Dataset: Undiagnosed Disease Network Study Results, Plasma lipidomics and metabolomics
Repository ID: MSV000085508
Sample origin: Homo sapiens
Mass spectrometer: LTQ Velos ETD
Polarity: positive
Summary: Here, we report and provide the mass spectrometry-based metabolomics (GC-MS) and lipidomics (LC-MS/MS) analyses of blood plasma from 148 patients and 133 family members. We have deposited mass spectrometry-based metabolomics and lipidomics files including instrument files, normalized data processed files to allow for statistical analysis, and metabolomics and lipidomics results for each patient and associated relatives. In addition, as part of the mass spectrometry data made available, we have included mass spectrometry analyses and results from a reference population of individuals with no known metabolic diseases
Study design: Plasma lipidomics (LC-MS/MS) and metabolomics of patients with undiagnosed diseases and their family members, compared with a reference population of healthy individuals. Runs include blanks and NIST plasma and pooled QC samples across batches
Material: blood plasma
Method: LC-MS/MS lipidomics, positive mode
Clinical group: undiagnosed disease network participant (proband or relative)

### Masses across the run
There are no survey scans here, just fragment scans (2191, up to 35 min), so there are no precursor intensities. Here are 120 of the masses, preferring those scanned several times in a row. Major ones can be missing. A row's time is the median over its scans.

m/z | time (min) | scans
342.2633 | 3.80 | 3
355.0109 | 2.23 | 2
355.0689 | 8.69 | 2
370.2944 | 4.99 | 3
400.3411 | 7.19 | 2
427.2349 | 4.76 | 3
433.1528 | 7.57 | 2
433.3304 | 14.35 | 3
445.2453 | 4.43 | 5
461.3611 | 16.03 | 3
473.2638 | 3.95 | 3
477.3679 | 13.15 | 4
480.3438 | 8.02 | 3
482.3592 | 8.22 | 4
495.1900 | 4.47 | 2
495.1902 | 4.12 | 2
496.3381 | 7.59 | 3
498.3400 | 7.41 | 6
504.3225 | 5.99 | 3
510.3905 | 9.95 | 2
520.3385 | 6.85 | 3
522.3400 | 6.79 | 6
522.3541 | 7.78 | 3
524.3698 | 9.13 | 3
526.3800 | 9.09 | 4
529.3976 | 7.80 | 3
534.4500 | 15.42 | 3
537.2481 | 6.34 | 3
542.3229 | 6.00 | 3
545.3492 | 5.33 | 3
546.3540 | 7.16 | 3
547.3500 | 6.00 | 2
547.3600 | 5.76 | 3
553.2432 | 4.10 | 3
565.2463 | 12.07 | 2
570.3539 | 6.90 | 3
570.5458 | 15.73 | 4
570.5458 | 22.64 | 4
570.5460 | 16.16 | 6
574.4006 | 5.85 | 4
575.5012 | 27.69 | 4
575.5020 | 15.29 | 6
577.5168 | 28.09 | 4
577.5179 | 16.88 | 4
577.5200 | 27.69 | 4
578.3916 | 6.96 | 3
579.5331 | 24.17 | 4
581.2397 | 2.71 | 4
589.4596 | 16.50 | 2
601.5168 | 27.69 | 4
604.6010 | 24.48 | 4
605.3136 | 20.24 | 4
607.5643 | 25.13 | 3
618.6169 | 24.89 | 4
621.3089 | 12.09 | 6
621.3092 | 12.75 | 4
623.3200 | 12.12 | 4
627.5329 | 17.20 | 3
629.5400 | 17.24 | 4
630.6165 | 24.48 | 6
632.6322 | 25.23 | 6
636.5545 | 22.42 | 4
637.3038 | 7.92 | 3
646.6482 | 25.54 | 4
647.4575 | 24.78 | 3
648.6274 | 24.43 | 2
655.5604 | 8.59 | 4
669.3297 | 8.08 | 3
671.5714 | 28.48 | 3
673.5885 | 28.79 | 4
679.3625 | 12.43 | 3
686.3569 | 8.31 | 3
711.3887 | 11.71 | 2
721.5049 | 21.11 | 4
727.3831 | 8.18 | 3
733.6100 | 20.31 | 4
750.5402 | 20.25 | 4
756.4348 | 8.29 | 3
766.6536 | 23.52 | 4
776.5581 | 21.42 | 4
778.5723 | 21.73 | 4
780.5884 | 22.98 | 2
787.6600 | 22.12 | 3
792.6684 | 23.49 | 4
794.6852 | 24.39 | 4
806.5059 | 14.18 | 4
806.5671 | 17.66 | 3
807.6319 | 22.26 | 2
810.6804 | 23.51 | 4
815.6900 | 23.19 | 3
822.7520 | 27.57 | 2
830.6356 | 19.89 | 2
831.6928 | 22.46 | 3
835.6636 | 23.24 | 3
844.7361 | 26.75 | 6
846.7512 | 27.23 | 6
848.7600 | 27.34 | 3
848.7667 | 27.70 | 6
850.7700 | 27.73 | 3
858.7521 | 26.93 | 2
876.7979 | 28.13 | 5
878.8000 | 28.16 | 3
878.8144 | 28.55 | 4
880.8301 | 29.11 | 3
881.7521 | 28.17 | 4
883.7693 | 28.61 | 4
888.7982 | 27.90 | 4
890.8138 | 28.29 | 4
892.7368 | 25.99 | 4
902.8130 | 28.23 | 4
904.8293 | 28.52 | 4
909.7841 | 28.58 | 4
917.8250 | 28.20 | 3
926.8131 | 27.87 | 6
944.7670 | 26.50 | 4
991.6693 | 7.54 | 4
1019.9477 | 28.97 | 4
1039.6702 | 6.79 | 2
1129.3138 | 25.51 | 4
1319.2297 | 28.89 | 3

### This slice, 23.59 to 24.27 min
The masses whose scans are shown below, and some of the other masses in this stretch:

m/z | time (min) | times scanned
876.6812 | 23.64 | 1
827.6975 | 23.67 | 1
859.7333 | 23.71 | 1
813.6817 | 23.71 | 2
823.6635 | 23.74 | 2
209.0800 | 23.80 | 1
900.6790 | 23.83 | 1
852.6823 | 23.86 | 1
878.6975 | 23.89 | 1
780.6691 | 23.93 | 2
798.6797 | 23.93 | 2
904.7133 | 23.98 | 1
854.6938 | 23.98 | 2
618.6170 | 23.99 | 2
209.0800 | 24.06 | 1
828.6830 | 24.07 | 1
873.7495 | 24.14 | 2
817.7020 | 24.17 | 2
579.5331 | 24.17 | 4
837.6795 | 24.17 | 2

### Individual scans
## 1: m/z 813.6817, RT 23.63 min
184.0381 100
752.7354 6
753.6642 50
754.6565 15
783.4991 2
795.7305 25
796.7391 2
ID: Likely the lipid SM 42:2;O2 (C47H93N2O6P, [M+H]+).
Fragment ions:
- 753.6642 = C45H90N2O4P+ (loss of C2H4O2)
- 184.0381 = C11H6NO2+

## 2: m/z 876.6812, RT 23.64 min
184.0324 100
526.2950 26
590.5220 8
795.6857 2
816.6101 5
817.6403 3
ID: Tentative composition C52H95NO7P+. This scan alone may not settle the call.

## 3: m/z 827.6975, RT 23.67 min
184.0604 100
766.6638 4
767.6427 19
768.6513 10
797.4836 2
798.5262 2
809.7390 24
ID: Tentative composition C48H96N2O6P+. This scan alone may not settle the call.

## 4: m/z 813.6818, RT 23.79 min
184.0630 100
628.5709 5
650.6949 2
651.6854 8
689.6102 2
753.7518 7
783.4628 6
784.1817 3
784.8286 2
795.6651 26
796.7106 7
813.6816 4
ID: Tentative composition C47H94N2O6P+. This scan alone may not settle the call.
Fragment ions:
- 813.6816 = C47H94N2O6P+ (precursor)
- 184.0630 = C11H8N2O+•

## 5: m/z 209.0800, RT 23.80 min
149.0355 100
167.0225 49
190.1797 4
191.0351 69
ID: Composition C11H13O4+; not identified further. This scan alone may not settle the call. Some main peaks are unassigned, so the spectrum may be mixed.

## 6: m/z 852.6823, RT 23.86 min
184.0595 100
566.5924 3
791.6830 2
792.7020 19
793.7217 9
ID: Likely the lipid PC O-42:4 (C50H94NO7P, [M+H]+). This scan alone may not settle the call.
Fragment ions:
- 184.0595 = C8H10NO4+

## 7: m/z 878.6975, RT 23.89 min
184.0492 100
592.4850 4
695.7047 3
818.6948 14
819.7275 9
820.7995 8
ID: Tentative composition C52H97NO7P+. Likely class: Glycerophospholipids. This scan alone may not settle the call.
Fragment ions:
- 592.4850 = C36H67NO3P+

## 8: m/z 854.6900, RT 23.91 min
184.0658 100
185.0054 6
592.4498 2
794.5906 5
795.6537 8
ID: Tentative composition C50H95NO7P+. What was isolated is the M+2 isotope of that ion.

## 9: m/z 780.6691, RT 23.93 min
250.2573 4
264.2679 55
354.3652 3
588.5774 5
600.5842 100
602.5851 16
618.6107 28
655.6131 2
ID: Likely the lipid HexCer 41:1;O2 (C47H91NO8, [M+H-H2O]+).
Fragment ions:
- 618.6107 = C45H78+•
- 602.5851 = C40H76NO2+
- 600.5842 = C41H76O2+•
- 264.2679 = C18H34N+

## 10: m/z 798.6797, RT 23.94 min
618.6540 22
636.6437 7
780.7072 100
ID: Tentative composition C47H92NO8+. Some main peaks are unassigned, so the spectrum may be mixed.

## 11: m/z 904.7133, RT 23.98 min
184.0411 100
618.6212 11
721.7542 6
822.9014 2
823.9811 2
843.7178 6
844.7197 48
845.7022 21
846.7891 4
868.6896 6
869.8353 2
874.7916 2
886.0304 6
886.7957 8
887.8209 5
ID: Tentative composition C54H99NO7P+. This scan alone may not settle the call.

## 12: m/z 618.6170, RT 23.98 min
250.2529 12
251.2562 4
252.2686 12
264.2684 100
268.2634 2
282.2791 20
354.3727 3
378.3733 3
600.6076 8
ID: Composition C41H80NO2+; not identified further. Likely class: Sphingolipids.
Fragment ions:
- 600.6076 = C41H78NO+ (loss of H2O)
- 282.2791 = C18H36NO+
- 264.2684 = C18H34N+
- 252.2686 = C17H34N+
- 250.2529 = C17H32N+

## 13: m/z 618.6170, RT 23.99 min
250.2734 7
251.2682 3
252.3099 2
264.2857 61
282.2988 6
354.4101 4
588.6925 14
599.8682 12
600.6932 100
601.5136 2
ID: Likely inorganic or metal-containing ion.

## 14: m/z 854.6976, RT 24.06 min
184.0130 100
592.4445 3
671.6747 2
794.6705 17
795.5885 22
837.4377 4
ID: Tentative composition C50H97NO7P+.

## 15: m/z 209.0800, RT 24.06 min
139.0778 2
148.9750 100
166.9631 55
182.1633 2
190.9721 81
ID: Reads as calcium adduct ion (CaC5H17N2O4+).

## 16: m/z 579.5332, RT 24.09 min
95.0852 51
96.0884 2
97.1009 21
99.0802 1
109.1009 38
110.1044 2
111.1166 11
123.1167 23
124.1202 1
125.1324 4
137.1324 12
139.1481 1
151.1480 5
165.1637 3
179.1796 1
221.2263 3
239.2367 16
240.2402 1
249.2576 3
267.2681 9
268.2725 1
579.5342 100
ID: Tentative composition C37H71O4+.
Fragment ions:
- 579.5342 = C37H71O4+ (precursor)
- 267.2681 = C18H35O+
- 249.2576 = C18H33+
- 239.2367 = C16H31O+
- 221.2263 = C16H29+
- 165.1637 = C12H21+
- 151.1480 = C11H19+
- 137.1324 = C10H17+
- 125.1324 = C9H17+
- 123.1167 = C9H15+
- 111.1166 = C8H15+
- 109.1009 = C8H13+
- 97.1009 = C7H13+
- 95.0852 = C7H11+

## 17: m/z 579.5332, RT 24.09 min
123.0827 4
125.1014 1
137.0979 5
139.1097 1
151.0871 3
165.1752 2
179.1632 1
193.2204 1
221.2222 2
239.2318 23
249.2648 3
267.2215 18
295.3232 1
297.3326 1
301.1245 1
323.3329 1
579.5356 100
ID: Composition C37H71O4+; not identified further. This scan alone may not settle the call.

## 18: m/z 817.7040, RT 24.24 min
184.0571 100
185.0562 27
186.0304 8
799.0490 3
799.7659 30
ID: Tentative composition C47H96N2O6P+. What was isolated is the M+2 isotope of that ion.

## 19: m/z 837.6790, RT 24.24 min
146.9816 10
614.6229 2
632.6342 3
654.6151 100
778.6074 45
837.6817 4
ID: Likely the lipid SM 42:1;O2 (C47H95N2O6P, [M+Na]+).
Fragment ions:
- 837.6817 = C47H95N2NaO6P+ (precursor)
- 778.6074 = C44H86NNaO6P+ (loss of C3H9N)
- 146.9816 = C2H5NaO4P+

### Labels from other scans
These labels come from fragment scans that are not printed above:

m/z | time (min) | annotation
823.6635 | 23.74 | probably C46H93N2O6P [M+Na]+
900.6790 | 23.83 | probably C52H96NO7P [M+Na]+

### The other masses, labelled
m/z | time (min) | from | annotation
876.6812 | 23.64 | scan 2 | tentatively C52H95NO7P+
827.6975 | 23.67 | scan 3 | tentatively C48H96N2O6P+
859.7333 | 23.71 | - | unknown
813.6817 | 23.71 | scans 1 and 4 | likely SM 42:2;O2, C47H93N2O6P [M+H]+
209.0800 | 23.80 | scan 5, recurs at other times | probably C11H13O4+ (the spectrum may be mixed) (perhaps background, or a peak's tail)
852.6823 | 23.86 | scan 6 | likely PC O-42:4, C50H94NO7P [M+H]+
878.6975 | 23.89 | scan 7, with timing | probably [M+H]+ of the molecule that gives 900.6790 (C52H96NO7P)
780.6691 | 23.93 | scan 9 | likely HexCer 41:1;O2, C47H91NO8 [M+H-H2O]+
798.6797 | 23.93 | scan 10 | tentatively C47H92NO8+ (the spectrum may be mixed)
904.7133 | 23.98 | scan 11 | tentatively C54H99NO7P+
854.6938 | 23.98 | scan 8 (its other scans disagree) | perhaps an isotope peak of C50H95NO7P+
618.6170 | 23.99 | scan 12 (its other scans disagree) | C41H80NO2+
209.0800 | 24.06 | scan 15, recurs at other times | probably a calcium adduct ion (perhaps background, or a peak's tail)
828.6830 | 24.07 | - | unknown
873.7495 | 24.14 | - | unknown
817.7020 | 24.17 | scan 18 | perhaps an isotope peak of C47H96N2O6P+
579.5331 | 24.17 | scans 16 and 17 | tentatively C37H71O4+
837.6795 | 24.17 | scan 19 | likely SM 42:1;O2, C47H95N2O6P [M+Na]+

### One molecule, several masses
- At 23.83 min, 2 masses probably come from one molecule, C52H96NO7P: 900.6790 [M+Na]+ and 878.6975 [M+H]+.